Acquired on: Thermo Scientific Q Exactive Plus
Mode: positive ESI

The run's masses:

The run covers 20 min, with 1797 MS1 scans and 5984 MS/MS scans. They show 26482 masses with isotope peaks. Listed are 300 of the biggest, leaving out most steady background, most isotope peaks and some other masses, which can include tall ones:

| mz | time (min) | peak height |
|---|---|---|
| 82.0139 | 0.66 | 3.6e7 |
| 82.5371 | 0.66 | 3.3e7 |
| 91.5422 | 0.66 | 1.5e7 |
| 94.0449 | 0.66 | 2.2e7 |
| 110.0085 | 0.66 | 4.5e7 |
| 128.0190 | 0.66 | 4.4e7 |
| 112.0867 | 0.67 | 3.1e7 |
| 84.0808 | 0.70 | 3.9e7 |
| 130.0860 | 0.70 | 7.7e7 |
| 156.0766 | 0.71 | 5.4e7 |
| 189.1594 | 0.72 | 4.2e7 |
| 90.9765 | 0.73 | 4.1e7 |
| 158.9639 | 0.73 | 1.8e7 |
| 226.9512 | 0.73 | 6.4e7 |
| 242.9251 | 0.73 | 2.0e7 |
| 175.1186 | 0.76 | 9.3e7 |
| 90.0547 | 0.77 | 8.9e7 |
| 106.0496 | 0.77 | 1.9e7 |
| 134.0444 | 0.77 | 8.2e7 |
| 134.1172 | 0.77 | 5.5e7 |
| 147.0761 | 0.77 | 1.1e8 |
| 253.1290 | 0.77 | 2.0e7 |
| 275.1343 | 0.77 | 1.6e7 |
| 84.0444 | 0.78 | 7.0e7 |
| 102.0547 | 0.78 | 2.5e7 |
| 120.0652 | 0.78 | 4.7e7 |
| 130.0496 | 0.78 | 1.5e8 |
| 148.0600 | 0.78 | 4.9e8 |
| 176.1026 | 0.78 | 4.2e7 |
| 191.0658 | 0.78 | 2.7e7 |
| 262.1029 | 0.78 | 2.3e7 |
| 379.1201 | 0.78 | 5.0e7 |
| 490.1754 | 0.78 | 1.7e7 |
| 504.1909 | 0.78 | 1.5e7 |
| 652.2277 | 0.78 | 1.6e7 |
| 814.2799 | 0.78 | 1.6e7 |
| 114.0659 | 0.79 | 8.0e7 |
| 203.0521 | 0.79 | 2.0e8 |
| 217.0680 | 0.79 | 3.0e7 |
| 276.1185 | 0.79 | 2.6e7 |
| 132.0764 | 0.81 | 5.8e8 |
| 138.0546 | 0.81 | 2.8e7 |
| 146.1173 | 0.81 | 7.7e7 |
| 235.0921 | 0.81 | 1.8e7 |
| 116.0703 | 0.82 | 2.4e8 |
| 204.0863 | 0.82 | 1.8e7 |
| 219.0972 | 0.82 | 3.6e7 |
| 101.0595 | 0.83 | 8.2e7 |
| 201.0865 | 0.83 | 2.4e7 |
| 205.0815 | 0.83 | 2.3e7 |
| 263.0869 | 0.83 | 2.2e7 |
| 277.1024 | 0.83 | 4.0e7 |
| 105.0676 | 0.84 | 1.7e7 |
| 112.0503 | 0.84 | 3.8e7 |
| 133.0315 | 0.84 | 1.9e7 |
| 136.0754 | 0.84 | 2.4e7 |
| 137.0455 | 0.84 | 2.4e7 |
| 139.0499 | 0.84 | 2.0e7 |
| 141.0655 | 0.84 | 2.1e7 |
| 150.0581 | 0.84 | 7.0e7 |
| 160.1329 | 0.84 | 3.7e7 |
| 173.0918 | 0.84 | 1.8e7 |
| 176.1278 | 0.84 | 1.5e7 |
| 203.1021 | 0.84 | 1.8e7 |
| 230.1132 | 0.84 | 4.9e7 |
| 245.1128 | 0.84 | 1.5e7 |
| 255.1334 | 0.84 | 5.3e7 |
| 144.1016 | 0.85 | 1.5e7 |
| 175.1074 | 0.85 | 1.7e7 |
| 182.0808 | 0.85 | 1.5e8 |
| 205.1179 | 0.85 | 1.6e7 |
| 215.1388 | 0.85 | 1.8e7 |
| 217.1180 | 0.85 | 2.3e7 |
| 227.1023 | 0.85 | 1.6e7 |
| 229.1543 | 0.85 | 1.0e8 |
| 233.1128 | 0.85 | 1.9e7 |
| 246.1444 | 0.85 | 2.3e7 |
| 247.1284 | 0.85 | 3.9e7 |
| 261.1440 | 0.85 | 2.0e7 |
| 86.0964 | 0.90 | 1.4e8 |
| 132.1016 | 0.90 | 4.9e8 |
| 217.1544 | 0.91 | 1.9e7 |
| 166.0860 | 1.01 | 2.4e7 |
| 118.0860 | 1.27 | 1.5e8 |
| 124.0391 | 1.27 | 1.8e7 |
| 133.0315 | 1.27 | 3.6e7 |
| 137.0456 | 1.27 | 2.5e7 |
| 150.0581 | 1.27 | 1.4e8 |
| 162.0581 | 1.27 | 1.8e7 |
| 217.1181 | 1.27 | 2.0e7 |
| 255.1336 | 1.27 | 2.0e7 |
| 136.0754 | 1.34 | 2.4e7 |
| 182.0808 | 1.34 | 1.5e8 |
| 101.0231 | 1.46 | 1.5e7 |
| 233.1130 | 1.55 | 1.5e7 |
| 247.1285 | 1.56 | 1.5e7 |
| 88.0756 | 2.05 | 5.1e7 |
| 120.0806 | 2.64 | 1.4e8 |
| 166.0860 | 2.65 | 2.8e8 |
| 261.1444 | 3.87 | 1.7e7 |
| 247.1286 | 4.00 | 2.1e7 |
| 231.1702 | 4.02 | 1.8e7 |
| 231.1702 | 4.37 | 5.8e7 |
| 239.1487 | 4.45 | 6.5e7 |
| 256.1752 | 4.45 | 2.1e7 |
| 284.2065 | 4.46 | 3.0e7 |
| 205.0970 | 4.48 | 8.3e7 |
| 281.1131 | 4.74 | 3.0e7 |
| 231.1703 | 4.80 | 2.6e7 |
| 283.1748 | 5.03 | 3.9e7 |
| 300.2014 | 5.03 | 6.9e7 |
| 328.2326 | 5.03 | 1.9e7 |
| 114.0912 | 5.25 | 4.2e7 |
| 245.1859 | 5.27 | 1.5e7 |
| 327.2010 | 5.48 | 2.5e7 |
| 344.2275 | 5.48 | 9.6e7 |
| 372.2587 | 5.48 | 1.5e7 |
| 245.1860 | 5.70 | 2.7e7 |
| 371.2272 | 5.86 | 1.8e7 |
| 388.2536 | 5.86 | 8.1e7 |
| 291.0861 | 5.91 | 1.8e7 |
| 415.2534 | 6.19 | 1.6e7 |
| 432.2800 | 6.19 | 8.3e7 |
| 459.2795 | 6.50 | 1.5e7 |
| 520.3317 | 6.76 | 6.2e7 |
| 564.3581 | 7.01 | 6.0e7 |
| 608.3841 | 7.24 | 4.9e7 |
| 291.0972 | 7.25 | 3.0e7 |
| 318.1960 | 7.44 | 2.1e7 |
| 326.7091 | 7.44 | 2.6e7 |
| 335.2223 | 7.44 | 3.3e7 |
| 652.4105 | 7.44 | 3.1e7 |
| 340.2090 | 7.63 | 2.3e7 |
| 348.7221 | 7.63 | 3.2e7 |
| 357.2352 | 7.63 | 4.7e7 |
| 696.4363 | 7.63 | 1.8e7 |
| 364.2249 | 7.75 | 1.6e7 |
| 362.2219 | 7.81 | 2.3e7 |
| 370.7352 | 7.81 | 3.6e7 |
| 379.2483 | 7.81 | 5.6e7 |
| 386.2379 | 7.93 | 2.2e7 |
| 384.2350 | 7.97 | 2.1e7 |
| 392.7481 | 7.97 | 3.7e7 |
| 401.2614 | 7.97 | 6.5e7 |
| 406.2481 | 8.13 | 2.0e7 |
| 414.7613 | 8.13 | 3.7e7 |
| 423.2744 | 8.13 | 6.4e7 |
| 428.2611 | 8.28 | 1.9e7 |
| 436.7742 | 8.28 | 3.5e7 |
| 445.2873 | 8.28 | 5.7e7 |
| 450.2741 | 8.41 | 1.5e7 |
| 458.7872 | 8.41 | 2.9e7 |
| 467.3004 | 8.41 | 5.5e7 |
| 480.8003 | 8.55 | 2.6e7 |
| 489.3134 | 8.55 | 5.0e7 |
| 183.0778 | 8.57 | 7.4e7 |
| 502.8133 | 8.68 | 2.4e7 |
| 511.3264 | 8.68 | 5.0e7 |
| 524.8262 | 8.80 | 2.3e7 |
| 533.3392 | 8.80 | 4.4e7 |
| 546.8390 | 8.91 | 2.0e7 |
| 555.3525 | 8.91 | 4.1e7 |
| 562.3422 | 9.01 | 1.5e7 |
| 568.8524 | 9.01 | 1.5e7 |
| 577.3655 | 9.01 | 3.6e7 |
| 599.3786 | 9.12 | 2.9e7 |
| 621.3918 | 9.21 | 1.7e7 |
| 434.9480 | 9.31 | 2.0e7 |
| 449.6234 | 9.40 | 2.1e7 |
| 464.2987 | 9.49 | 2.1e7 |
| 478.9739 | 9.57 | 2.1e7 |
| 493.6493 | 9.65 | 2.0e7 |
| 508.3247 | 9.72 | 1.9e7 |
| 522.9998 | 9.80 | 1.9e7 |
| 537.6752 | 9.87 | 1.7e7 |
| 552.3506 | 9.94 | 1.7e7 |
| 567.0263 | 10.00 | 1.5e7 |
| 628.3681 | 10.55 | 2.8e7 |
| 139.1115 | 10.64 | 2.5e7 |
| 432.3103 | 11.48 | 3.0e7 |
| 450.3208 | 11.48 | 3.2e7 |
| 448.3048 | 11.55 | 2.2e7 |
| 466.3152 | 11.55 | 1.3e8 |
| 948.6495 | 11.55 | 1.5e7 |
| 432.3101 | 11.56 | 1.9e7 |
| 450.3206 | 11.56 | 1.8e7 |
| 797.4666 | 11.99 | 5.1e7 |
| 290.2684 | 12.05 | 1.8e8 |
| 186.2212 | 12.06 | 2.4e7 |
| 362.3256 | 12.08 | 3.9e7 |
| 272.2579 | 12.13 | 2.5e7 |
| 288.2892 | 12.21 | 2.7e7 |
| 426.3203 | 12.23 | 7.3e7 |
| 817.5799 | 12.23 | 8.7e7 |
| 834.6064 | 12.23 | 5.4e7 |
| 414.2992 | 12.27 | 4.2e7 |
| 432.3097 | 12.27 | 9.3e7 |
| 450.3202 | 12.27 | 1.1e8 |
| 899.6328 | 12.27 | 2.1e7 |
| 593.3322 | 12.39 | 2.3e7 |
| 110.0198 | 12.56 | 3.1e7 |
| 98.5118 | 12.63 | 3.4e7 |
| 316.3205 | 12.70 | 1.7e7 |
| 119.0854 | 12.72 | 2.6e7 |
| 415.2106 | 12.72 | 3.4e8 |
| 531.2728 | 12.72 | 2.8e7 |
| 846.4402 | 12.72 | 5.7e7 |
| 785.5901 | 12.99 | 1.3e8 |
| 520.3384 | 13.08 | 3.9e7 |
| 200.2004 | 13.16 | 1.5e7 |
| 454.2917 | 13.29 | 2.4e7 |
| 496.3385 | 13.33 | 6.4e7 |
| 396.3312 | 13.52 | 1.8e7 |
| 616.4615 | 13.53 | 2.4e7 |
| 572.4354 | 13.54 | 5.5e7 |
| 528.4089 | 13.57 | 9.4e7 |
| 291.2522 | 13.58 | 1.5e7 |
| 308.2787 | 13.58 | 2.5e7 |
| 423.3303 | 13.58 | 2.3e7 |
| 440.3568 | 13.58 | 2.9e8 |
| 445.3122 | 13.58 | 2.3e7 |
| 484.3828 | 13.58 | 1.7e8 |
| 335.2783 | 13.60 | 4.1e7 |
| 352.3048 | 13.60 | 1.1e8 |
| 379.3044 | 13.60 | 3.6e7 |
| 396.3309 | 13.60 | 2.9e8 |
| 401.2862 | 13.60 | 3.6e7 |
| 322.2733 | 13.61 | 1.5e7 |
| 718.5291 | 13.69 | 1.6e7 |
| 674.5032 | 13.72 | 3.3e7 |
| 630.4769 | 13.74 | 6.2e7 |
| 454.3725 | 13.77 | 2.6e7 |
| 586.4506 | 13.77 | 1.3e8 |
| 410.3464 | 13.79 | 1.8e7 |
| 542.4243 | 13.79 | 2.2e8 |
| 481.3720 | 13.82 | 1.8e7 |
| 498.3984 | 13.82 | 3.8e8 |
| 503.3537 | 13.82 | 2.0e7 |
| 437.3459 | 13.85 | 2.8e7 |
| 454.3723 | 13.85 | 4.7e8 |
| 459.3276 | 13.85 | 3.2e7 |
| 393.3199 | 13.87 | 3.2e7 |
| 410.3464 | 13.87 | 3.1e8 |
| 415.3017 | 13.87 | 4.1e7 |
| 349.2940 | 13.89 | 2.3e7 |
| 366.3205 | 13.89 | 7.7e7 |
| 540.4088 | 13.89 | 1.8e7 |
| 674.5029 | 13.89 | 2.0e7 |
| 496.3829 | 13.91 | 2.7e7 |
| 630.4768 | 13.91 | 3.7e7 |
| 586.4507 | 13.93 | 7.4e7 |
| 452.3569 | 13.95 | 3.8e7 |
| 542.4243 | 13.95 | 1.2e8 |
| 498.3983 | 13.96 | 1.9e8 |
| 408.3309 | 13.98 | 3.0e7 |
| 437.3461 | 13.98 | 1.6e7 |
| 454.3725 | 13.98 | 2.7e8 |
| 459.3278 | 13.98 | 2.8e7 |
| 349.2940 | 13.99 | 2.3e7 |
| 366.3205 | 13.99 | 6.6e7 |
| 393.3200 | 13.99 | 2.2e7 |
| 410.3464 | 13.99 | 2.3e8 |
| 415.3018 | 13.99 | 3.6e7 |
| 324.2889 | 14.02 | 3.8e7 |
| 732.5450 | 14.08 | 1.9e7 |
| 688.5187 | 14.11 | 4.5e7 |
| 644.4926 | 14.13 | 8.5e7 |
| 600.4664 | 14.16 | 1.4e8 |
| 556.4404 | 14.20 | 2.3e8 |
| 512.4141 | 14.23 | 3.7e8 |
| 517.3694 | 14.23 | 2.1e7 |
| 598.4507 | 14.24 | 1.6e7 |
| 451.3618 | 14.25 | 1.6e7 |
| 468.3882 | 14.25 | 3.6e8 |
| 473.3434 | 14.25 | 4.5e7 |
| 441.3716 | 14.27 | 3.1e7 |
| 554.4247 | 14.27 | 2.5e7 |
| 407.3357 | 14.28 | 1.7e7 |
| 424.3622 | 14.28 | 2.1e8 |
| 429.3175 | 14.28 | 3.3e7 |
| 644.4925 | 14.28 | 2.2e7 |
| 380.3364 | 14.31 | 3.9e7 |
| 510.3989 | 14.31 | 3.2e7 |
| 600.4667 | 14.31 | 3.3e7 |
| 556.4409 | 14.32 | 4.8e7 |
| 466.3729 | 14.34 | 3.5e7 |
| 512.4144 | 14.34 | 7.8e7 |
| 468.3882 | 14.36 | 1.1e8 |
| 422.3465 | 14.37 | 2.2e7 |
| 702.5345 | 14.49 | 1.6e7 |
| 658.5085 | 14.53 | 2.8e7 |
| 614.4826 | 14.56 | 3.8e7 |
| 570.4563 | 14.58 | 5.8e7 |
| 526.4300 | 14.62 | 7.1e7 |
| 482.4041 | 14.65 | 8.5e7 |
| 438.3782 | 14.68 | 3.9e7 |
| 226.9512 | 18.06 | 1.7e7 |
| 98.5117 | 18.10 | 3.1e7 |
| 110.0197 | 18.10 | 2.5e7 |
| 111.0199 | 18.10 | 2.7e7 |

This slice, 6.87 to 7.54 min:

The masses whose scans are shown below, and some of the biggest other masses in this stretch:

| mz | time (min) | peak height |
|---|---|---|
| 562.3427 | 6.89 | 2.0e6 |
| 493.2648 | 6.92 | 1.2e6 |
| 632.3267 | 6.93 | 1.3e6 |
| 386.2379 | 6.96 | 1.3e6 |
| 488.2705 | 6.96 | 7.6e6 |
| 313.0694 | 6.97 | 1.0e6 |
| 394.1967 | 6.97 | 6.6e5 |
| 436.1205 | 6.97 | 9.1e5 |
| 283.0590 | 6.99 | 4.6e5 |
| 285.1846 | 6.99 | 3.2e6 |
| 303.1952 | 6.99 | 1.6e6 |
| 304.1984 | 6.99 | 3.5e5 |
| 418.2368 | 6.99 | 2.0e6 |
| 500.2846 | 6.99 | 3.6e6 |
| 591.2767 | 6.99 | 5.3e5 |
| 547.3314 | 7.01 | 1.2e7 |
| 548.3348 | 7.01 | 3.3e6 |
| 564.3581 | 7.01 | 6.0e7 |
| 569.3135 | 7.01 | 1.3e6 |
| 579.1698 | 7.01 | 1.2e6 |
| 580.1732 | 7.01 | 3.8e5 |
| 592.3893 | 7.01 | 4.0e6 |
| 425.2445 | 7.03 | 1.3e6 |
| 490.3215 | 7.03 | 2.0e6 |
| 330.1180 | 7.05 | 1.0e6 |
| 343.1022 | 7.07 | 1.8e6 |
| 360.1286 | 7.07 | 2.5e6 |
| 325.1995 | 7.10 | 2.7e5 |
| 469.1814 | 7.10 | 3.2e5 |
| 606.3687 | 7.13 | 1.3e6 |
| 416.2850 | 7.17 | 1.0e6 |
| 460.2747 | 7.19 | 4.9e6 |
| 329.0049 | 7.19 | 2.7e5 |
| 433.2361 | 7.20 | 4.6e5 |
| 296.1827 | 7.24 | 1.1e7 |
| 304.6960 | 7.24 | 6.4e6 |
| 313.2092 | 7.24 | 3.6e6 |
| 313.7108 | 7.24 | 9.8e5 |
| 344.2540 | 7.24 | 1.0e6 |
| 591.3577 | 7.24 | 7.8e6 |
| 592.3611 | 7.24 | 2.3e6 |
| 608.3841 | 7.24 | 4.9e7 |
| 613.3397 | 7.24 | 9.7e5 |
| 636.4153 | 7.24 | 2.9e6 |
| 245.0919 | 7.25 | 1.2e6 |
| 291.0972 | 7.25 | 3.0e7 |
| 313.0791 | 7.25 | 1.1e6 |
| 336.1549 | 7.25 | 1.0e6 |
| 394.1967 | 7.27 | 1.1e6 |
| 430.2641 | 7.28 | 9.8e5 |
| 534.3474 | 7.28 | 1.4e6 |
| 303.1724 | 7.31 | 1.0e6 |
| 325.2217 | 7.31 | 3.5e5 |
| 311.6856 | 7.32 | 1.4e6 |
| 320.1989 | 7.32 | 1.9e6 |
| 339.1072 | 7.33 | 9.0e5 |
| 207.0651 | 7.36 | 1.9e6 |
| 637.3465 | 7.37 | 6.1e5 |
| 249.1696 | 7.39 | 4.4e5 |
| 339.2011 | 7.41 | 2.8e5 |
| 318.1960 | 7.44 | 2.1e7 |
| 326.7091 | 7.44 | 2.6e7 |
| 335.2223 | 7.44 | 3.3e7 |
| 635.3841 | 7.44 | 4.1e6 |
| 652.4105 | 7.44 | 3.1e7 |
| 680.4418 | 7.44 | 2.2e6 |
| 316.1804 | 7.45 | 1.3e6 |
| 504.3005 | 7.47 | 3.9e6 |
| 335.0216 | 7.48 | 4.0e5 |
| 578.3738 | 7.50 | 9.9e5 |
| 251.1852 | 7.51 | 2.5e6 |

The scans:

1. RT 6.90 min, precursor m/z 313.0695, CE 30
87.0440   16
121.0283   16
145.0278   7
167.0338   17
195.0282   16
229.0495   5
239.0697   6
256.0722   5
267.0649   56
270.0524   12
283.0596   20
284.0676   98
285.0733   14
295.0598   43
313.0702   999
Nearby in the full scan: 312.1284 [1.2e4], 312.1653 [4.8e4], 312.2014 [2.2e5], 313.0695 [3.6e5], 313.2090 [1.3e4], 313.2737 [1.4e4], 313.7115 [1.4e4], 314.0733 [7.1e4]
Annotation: Ion formula C17H13O6+; adduct and structure open. (p = 0.99).
Assigned peaks: 121.0283 C7H5O2+; 145.0278 C9H5O2+; 167.0338 C8H7O4+; 195.0282 C9H7O5+; 229.0495 C13H9O4+ (loss of C4H4O2); 239.0697 C15H11O3+ (loss of C2H2O3); 267.0649 C16H11O4+ (loss of CH2O2); 270.0524 C15H10O5+•; 283.0596 C16H11O5+ (loss of CH2O); 284.0676 C16H12O5+•; 295.0598 C17H11O5+ (loss of H2O); 313.0702 precursor

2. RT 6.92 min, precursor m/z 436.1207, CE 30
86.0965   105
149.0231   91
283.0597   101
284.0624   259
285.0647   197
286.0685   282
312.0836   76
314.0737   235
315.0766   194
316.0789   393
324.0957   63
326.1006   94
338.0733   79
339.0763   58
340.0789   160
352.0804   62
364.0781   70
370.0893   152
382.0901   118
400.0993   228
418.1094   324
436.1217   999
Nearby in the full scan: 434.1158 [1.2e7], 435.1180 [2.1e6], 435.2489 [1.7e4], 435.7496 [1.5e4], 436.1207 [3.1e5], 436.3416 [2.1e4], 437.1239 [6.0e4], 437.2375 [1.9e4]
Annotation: Likely iron adduct ion: FeC17H32O7S+. (p = 0.73)

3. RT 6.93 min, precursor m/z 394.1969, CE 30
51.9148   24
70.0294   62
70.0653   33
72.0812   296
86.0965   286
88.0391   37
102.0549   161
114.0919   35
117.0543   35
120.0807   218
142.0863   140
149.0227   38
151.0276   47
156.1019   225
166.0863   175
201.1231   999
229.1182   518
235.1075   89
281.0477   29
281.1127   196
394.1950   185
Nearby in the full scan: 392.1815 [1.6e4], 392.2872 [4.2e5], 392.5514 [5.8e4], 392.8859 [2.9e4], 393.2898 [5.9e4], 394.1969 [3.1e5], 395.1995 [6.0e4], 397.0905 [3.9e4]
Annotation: Ion C19H28N3O6+, likely [M+H]+ of C19H27N3O6; structure open. (p = 0.94).
Ranked candidates for C19H27N3O6 [M+H]+: Asp-Ile-Phe, CCC(C)C(NC(=O)C(N)CC(=O)O)C(=O)NC(Cc1ccccc1)C(=O)O 52%; Asp-Leu-Phe, CC(C)CC(NC(=O)C(N)CC(=O)O)C(=O)NC(Cc1ccccc1)C(=O)O 7%; something else 41%
Assigned peaks: 70.0294 C3H4NO+; 72.0812 C4H10N+; 86.0965 C5H12N+; 102.0549 C4H8NO2+; 120.0807 C8H10N+; 142.0863 C7H12NO2+; 156.1019 C8H14NO2+; 166.0863 C9H12NO2+; 201.1231 C9H17N2O3+; 229.1182 C10H17N2O4+; 235.1075 C12H15N2O3+; 281.1127 C13H17N2O5+; 394.1950 precursor

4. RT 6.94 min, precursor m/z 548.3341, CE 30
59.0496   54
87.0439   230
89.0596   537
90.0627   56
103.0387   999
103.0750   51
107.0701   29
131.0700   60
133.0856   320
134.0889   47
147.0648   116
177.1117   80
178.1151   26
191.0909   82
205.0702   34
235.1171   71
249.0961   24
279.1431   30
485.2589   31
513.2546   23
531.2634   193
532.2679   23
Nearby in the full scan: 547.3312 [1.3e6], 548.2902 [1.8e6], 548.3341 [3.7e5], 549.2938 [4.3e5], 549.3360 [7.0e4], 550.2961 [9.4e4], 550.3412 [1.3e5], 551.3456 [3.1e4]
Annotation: [M+H]+ of C24H50O13, probably dodecaethylene glycol, OCCOCCOCCOCCOCCOCCOCCOCCOCCOCCOCCOCCO. The selected precursor is its M+1 isotope peak. (p = 0.76) The spectrum may be mixed.

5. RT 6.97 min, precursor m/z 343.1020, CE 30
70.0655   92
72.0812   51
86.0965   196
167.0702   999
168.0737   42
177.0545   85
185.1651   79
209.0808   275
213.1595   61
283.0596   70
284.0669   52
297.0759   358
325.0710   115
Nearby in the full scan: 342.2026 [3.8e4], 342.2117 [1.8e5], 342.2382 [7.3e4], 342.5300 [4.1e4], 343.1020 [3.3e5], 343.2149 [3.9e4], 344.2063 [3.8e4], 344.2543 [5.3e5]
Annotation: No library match. Formula: undetermined. Precursor loses C6H8O6 to 167.0702. By mass alone: 86.0965 C5H12N+, 72.0812 C4H10N+, 70.0655 C4H8N+.

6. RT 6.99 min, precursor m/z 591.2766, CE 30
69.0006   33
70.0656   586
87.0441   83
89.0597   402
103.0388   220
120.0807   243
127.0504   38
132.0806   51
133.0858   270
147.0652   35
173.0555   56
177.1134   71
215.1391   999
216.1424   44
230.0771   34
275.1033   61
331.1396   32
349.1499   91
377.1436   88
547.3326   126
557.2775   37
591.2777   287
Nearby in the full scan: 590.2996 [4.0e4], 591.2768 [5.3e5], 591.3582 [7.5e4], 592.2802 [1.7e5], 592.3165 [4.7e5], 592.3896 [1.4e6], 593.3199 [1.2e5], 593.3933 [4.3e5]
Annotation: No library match. Tentative formulas, best first: C27H39N6O9+, score 0.14. By mass alone: 173.0555 C6H9N2O4+, 132.0806 C9H10N+, 120.0807 C8H10N+, 103.0388 C4H7O3+, 89.0597 C4H9O2+, 87.0441 C4H7O2+, 70.0656 C4H8N+.

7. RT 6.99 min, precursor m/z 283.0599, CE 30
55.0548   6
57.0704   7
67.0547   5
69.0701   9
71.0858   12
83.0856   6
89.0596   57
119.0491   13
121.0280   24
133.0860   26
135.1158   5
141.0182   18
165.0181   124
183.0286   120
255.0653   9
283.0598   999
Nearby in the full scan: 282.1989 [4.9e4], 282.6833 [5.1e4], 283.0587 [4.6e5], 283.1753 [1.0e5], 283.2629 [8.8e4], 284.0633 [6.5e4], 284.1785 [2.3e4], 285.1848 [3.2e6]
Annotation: Appears at about the same time as scan 1, whose fragments include this mass, so it may be a piece formed before the scan. Without that clue: Tentative composition C16H11O5+. (p = 0.68).
Assigned peaks: 119.0491 C8H7O+; 121.0280 C7H5O2+; 141.0182 C6H5O4+; 165.0181 C8H5O4+; 183.0286 C8H7O5+; 255.0653 C15H11O4+ (loss of CO); 283.0598 precursor

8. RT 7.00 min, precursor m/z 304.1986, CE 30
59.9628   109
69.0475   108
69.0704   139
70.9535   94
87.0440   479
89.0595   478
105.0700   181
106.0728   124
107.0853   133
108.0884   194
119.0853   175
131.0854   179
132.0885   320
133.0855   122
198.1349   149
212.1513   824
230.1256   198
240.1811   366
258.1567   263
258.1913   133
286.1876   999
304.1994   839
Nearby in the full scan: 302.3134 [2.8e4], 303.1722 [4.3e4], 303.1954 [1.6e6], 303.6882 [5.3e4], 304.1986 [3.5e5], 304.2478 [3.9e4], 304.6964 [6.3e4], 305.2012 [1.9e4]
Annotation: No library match. Formula: undetermined. Precursor loses H2O to 286.1876, C2H6O to 258.1567. By mass alone: 119.0853 C9H11+, 107.0853 C8H11+, 105.0700 C8H9+, 89.0595 C4H9O2+, 87.0440 C4H7O2+, 69.0704 C5H9+.

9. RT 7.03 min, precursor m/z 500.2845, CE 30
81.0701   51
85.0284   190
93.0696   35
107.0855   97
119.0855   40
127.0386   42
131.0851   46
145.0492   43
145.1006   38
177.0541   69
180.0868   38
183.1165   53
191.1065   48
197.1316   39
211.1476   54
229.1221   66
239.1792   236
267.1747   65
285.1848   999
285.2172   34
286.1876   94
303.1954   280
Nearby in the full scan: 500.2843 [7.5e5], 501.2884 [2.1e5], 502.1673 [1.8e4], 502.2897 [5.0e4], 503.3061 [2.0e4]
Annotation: Ion C25H42NO9+, likely [M+NH4]+ of C25H38O9; structure open. Much of the strong signal is not assigned to this ion.

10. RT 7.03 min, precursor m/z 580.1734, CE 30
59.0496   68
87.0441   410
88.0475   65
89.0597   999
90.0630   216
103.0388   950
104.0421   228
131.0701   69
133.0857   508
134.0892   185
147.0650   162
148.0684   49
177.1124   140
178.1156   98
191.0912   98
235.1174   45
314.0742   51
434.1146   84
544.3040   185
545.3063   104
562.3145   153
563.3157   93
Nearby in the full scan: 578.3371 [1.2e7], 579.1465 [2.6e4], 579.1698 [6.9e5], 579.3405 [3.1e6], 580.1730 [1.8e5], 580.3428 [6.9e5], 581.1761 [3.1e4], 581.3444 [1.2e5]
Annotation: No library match. Formula: undetermined. By mass alone: 131.0701 C6H11O3+, 103.0388 C4H7O3+, 89.0597 C4H9O2+, 87.0441 C4H7O2+, 59.0496 C3H7O+. The spectrum may be mixed.

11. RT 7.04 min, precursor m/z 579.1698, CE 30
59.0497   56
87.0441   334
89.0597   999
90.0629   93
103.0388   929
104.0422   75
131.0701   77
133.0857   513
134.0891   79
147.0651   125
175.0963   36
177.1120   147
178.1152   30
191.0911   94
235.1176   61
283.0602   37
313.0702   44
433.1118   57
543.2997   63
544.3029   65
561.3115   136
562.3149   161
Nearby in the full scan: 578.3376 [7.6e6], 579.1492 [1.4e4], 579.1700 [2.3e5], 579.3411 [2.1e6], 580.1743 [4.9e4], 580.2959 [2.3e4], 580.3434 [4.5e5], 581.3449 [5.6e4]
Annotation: Tentative composition C27H31O14+. (p = 0.66) The spectrum may be mixed.
Ranked candidates for C27H30O14 [M+H]+: Vitexin-2''-O-rhamnoside, CC1OC(OC2C(c3c(O)cc(O)c4c(=O)cc(-c5ccc(O)cc5)oc34)OC(CO)C(O)C2O)C(O)C(O)C1O 15%; Vitexin rhamnoside, CC1OC(Oc2ccc(-c3cc(=O)c4c(O)cc(O)c(C5OC(CO)C(O)C(O)C5O)c4o3)cc2)C(O)C(O)C1O 3%; something else 82%
Assigned peaks: 59.0497 C3H7O+; 87.0441 C4H7O2+; 89.0597 C4H9O2+; 103.0388 C4H7O3+; 131.0701 C6H11O3+; 147.0651 C6H11O4+; 177.1120 C8H17O4+; 191.0911 C8H15O5+; 235.1176 C10H19O6+; 313.0702 C17H13O6+; 433.1118 C21H21O10+

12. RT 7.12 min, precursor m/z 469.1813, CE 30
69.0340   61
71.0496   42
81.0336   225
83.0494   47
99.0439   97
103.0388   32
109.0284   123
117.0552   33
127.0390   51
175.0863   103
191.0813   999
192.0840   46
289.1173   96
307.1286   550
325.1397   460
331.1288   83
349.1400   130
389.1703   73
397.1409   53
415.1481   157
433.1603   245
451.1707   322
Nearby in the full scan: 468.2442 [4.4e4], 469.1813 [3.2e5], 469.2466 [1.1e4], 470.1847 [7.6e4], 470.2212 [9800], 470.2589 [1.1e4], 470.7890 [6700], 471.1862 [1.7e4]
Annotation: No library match. Tentative formulas, best first: C21H29N2O10+, score 0.88. Top candidate: [M+H]+ of C21H28N2O10. Under C21H29N2O10+: fragment formulas: 451.1707 C21H27N2O9+, 433.1603 C21H25N2O8+, 415.1481 C21H23N2O7+, 389.1703 C20H25N2O6+, 349.1400 C17H21N2O6+, 331.1288 C17H19N2O5+, 325.1397 C15H21N2O6+, 307.1286 C15H19N2O5+, 289.1173 C15H17N2O4+, 191.0813 C10H11N2O2+, 175.0863 C10H11N2O+, 127.0390 C6H7O3+, 109.0284 C6H5O2+, 99.0439 C5H7O2+, 83.0494 C5H7O+, 81.0336 C5H5O+, 71.0496 C4H7O+, 69.0340 C4H5O+. Precursor loses H2O to 451.1707, 2 H2O to 433.1603, C6H10O5 to 307.1286.

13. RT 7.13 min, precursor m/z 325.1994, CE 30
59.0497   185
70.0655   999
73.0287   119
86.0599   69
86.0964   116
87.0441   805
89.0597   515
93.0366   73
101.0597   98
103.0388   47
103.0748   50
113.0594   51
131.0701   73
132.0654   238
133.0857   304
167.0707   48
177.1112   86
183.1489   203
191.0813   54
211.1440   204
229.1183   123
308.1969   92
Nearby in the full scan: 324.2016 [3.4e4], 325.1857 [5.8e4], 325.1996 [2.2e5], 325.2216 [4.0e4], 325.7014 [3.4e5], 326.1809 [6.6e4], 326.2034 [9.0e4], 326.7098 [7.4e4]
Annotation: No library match. Formula: undetermined. By mass alone: 132.0654 C5H10NO3+, 131.0701 C6H11O3+, 113.0594 C6H9O2+, 101.0597 C5H9O2+, 89.0597 C4H9O2+, 87.0441 C4H7O2+, 86.0964 C5H12N+, 86.0599 C4H8NO+, 73.0287 C3H5O2+, 70.0655 C4H8N+, 59.0497 C3H7O+. The spectrum may be mixed.

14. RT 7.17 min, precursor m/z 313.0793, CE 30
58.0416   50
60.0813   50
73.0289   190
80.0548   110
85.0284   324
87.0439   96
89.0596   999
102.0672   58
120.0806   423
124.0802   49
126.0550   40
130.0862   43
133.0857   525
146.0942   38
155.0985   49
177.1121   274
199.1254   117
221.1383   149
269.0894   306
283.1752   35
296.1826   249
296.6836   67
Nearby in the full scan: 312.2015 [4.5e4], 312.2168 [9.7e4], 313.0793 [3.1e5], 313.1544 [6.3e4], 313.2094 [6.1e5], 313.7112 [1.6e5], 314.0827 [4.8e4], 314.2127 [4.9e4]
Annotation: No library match. Tentative formulas, best first: C14H14N2NaO5+, score 0.09. Precursor loses CO2 to 269.0894. By mass alone: 120.0806 C8H10N+, 89.0596 C4H9O2+, 87.0439 C4H7O2+, 85.0284 C4H5O2+, 73.0289 C3H5O2+, 60.0813 C3H10N+. The spectrum may be mixed.

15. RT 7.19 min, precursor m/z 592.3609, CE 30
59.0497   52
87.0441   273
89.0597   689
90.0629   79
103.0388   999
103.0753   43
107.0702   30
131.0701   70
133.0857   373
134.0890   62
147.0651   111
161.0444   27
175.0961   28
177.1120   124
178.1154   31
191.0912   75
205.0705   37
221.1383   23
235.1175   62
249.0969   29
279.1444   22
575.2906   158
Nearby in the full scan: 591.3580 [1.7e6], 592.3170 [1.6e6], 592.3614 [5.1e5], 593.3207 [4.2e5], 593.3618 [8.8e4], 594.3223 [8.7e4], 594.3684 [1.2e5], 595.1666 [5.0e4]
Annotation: [M+H]+ of C26H54O14, probably HO-PEG13-OH, OCCOCCOCCOCCOCCOCCOCCOCCOCCOCCOCCOCCOCCO. The selected precursor is its M+1 isotope peak. (p = 0.89) The spectrum may be mixed.

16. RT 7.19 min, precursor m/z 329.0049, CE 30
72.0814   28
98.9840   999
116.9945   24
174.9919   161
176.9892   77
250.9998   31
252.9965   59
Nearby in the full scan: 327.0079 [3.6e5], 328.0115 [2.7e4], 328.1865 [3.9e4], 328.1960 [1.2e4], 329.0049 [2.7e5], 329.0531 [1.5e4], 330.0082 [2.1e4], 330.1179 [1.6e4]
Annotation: Tentative composition C9H19Cl3O4P+. The selected precursor is its M+2 isotope peak. (p = 0.77)

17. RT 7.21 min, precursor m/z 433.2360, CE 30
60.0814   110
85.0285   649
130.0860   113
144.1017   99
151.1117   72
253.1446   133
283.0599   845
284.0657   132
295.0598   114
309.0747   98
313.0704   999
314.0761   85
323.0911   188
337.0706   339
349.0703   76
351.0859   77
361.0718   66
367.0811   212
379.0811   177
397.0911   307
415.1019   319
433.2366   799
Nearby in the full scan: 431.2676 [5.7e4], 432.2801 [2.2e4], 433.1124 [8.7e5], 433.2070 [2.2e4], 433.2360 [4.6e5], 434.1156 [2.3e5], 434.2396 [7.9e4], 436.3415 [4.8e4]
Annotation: Ion formula C20H37N2O6S+; adduct and structure open. This scan alone may not settle the call. Much of the strong signal is not assigned to this ion. The spectrum may be mixed.

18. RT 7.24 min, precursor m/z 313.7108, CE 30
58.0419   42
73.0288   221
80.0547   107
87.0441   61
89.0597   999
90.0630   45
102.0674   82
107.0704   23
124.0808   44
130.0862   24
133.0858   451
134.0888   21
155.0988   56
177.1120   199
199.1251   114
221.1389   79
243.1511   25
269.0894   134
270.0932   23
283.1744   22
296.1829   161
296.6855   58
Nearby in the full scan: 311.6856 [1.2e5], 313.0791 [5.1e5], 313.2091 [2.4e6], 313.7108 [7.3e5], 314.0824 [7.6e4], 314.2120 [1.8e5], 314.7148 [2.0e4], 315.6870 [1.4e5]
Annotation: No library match. Formula: undetermined. By mass alone: 89.0597 C4H9O2+, 87.0441 C4H7O2+, 73.0288 C3H5O2+. The spectrum may be mixed.

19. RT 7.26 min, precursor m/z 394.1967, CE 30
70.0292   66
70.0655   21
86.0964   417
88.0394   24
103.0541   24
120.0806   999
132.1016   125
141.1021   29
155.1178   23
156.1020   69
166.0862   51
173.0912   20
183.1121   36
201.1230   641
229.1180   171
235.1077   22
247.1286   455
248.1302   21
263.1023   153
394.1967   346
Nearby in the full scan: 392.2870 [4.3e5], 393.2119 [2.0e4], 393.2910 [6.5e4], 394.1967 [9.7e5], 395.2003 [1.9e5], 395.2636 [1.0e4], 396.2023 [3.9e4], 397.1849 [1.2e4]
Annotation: [M+H]+ of C19H27N3O6; a weak lead is Phe-Leu-Asp, CC(C)CC(NC(=O)C(N)Cc1ccccc1)C(=O)NC(CC(=O)O)C(=O)O or something close to it. (p = 0.52).
Assigned peaks: 70.0292 C3H4NO+; 86.0964 C5H12N+; 120.0806 C8H10N+; 132.1016 C6H14NO2+; 156.1020 C8H14NO2+; 166.0862 C9H12NO2+; 201.1230 C9H17N2O3+; 229.1180 C10H17N2O4+; 247.1286 C10H19N2O5+; 263.1023 C13H15N2O4+; 394.1967 precursor

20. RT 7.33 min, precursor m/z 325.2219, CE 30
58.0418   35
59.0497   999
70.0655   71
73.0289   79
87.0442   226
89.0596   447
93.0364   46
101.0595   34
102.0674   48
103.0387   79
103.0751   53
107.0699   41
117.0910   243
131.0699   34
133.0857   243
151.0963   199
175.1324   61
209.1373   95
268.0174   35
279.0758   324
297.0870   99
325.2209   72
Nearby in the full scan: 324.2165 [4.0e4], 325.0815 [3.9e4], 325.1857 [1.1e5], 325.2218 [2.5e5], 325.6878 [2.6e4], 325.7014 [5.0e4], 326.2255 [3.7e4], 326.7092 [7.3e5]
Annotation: Ion formula C15H33O7+; adduct and structure open. Another ion of the same compound would help confirm this. (p = 0.91).
Assigned peaks: 59.0497 C3H7O+; 73.0289 C3H5O2+; 87.0442 C4H7O2+; 89.0596 C4H9O2+; 103.0387 C4H7O3+; 103.0751 C5H11O2+; 107.0699 C4H11O3+; 117.0910 C6H13O2+; 151.0963 C6H15O4+; 175.1324 C9H19O3+; 209.1373 C9H21O5+; 325.2209 precursor

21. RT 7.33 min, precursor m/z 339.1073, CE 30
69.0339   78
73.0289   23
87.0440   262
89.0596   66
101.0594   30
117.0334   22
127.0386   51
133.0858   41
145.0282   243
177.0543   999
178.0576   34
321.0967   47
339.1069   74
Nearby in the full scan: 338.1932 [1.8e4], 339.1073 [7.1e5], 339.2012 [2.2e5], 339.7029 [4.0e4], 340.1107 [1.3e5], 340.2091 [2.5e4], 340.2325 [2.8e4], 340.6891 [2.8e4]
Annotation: Ion formula C16H19O8+; adduct and structure open. (p = 1.00).
Assigned peaks: 69.0339 C4H5O+; 87.0440 C4H7O2+; 89.0596 C4H9O2+; 127.0386 C6H7O3+; 145.0282 C9H5O2+; 177.0543 C10H9O3+; 321.0967 C16H17O7+ (loss of H2O); 339.1069 precursor

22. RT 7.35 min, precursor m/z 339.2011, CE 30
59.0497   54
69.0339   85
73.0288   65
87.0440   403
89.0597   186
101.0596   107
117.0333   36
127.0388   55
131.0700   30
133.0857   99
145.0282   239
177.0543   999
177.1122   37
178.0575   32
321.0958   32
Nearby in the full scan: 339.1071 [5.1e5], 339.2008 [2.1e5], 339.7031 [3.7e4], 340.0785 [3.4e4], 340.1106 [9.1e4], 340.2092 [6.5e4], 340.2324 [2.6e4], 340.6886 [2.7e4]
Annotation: Ion formula C15H31O8+; adduct and structure open. Another ion of the same compound would help confirm this. (p = 0.96).
Assigned peaks: 59.0497 C3H7O+; 69.0339 C4H5O+; 73.0288 C3H5O2+; 87.0440 C4H7O2+; 89.0597 C4H9O2+; 101.0596 C5H9O2+; 127.0388 C6H7O3+; 145.0282 C9H5O2+; 177.0543 C10H9O3+

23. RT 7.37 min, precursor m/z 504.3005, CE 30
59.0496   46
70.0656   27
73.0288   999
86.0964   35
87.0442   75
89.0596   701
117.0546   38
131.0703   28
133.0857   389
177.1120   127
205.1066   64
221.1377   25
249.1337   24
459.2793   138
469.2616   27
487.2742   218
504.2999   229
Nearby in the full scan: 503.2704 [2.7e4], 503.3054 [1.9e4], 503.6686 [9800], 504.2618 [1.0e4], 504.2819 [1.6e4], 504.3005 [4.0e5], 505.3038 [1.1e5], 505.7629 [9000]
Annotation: Ion C21H46NO12+, likely [M+NH4]+ of C21H42O12; structure open. (p = 0.91). Class: Carboxylic acids and derivatives.
Assigned peaks: 59.0496 C3H7O+; 73.0288 C3H5O2+; 87.0442 C4H7O2+; 89.0596 C4H9O2+; 177.1120 C8H17O4+; 205.1066 C9H17O5+; 459.2793 C20H43O11+ (loss of CH3NO); 487.2742 C21H43O12+ (loss of NH3); 504.2999 precursor

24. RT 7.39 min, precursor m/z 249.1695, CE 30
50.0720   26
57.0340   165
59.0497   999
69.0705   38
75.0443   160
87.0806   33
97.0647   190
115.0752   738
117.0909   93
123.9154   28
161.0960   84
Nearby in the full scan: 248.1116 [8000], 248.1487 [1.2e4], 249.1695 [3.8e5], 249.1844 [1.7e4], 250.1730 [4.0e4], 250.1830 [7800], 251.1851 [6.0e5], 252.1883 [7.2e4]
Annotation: Ion C12H25O5+, likely [M+H]+ of C12H24O5; structure open. (p = 0.98).
Assigned peaks: 57.0340 C3H5O+; 59.0497 C3H7O+; 75.0443 C3H7O2+; 97.0647 C6H9O+; 115.0752 C6H11O2+; 117.0909 C6H13O2+; 161.0960 C11H13O+

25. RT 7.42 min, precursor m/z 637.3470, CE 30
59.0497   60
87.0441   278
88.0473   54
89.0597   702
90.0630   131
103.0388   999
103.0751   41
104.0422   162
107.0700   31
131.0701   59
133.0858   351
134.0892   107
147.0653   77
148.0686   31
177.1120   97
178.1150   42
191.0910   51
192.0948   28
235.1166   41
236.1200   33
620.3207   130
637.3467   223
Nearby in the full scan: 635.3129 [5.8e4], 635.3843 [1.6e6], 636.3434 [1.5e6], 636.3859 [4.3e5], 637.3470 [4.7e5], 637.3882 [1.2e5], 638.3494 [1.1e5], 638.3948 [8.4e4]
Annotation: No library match. Tentative formulas, best first: C36H49N2O8+, score 0.39. Precursor loses NH3 to 620.3207. By mass alone: 131.0701 C6H11O3+, 103.0388 C4H7O3+, 89.0597 C4H9O2+, 87.0441 C4H7O2+, 59.0497 C3H7O+.

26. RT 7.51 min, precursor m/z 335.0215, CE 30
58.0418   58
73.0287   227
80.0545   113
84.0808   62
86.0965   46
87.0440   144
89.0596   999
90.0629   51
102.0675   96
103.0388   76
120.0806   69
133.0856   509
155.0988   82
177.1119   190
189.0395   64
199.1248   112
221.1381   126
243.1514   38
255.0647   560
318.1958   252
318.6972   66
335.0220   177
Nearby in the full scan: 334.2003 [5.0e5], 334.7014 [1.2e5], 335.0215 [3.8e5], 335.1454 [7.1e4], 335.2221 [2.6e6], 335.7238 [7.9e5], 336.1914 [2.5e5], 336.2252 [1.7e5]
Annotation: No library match. Formula: undetermined. Precursor loses SO3 to 255.0647. By mass alone: 120.0806 C8H10N+, 103.0388 C4H7O3+, 89.0596 C4H9O2+, 87.0440 C4H7O2+, 84.0808 C5H10N+, 73.0287 C3H5O2+. The spectrum may be mixed.

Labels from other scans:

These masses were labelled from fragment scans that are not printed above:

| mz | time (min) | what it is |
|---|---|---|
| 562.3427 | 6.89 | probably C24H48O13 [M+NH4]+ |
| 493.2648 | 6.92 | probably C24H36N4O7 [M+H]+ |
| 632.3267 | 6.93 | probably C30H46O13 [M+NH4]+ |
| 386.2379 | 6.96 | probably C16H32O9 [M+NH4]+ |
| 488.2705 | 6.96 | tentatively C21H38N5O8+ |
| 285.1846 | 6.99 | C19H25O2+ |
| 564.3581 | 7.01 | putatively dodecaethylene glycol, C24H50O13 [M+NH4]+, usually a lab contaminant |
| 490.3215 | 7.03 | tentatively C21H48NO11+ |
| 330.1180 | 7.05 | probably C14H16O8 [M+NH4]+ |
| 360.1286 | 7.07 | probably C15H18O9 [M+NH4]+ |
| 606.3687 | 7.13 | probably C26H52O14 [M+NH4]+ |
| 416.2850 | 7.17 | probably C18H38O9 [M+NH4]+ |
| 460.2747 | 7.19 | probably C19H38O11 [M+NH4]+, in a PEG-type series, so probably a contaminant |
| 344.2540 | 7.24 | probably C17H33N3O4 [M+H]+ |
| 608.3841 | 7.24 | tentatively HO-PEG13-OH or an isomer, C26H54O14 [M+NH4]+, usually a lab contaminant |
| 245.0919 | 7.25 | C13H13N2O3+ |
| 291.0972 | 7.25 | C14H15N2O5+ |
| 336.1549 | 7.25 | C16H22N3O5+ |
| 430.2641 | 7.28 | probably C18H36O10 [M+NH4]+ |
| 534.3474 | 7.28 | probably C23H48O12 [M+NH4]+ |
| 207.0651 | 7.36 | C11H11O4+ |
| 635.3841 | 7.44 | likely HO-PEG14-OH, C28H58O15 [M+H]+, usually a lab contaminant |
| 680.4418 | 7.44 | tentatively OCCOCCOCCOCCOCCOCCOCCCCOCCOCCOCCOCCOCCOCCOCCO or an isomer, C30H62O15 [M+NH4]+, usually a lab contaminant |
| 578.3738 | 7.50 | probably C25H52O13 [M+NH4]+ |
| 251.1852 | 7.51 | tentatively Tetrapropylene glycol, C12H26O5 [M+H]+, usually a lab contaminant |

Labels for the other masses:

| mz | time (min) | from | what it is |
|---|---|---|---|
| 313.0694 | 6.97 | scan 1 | C17H13O6+ |
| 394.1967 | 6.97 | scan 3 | probably C19H27N3O6 [M+H]+ |
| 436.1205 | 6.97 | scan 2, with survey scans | probably an isotope peak of 433.1123 |
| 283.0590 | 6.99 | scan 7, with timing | C16H11O5+, probably an in-source fragment of the molecule that gives 313.0694 (C17H13O6+) |
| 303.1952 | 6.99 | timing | probably an in-source fragment of the molecule that gives 500.2846 (C25H38O9) |
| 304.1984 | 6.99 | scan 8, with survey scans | probably an isotope peak of 303.1952 |
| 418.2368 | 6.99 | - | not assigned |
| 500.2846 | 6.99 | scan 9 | probably C25H38O9 [M+NH4]+ (the spectrum may be mixed) |
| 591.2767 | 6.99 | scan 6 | not assigned |
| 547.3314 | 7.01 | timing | probably [M+H]+ of the molecule that gives 564.3581 (putatively dodecaethylene glycol), usually a lab contaminant |
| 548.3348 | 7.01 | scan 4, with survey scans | probably an isotope peak of 547.3314 |
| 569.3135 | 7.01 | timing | probably [M+Na]+ of the molecule that gives 564.3581 (putatively dodecaethylene glycol), usually a lab contaminant |
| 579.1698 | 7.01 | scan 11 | tentatively C27H31O14+ (the spectrum may be mixed) |
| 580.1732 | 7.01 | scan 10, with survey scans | probably an isotope peak of 579.1698 |
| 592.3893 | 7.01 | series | likely a PEG-type polymer or detergent, one of a series 44.026 Da apart in neutral mass |
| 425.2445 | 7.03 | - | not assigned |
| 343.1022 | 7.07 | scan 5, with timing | probably [M+H]+ of the molecule that gives 360.1286 (C15H18O9) |
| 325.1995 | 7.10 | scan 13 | not assigned |
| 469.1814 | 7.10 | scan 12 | not assigned |
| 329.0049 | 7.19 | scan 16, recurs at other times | perhaps an isotope peak of C9H19Cl3O4P+ (perhaps background, or a peak's tail) |
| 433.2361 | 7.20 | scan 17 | probably C20H37N2O6S+ (the spectrum may be mixed) |
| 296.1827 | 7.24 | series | likely a PEG-type polymer or detergent, one of a series 44.026 Da apart in neutral mass |
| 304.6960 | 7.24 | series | likely a PEG-type polymer or detergent, one of a series 44.026 Da apart in neutral mass |
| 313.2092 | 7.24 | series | likely a PEG-type polymer or detergent, one of a series 44.026 Da apart in neutral mass |
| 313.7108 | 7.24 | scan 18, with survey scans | probably an isotope peak of 313.2092 |
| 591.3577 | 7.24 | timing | probably [M+H]+ of the molecule that gives 608.3841 (tentatively HO-PEG13-OH or an isomer), usually a lab contaminant |
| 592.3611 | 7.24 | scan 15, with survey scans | probably an isotope peak of 591.3577 |
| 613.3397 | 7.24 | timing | probably [M+Na]+ of the molecule that gives 608.3841 (tentatively HO-PEG13-OH or an isomer), usually a lab contaminant |
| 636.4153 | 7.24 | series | likely a PEG-type polymer or detergent, one of a series 44.026 Da apart in neutral mass |
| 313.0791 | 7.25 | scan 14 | not assigned |
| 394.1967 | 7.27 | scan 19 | tentatively Phe-Leu-Asp or an isomer, C19H27N3O6 [M+H]+ |
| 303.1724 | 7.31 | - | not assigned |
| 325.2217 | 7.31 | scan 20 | probably C15H33O7+ |
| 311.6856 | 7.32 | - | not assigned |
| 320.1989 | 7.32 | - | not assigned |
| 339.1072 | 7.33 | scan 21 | C16H19O8+ |
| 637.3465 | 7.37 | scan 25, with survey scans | probably an isotope peak of 636.3431 |
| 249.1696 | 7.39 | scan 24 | probably C12H24O5 [M+H]+ |
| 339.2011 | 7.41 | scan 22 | probably C15H31O8+ |
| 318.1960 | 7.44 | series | likely a PEG-type polymer or detergent, one of a series 44.026 Da apart in neutral mass |
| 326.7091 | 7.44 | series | likely a PEG-type polymer or detergent, one of a series 44.026 Da apart in neutral mass |
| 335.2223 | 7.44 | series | likely a PEG-type polymer or detergent, one of a series 44.026 Da apart in neutral mass |
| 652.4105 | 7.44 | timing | probably [M+NH4]+ of the molecule that gives 635.3841 (likely HO-PEG14-OH), usually a lab contaminant |
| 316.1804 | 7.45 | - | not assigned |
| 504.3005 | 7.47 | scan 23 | probably C21H42O12 [M+NH4]+, in a PEG-type series, so probably a contaminant |
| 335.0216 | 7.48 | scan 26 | not assigned |

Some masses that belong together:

- At 6.99 min, 2 masses probably come from one molecule, C25H38O9: 500.2846 [M+NH4]+ and 303.1952 fragment.
- At 7.01 min, 3 masses probably come from one molecule, putatively dodecaethylene glycol (C24H50O13), usually a lab contaminant: 564.3581 [M+NH4]+, 547.3314 [M+H]+ and 569.3135 [M+Na]+.
- At 7.07 min, 2 masses probably come from one molecule, C15H18O9: 360.1286 [M+NH4]+ and 343.1022 [M+H]+.
- At 7.24 min, 3 masses probably come from one molecule, tentatively HO-PEG13-OH or an isomer (C26H54O14), usually a lab contaminant: 608.3841 [M+NH4]+, 591.3577 [M+H]+ and 613.3397 [M+Na]+.
- At 7.44 min, 2 masses probably come from one molecule, likely HO-PEG14-OH (C28H58O15), usually a lab contaminant: 635.3841 [M+H]+ and 652.4105 [M+NH4]+.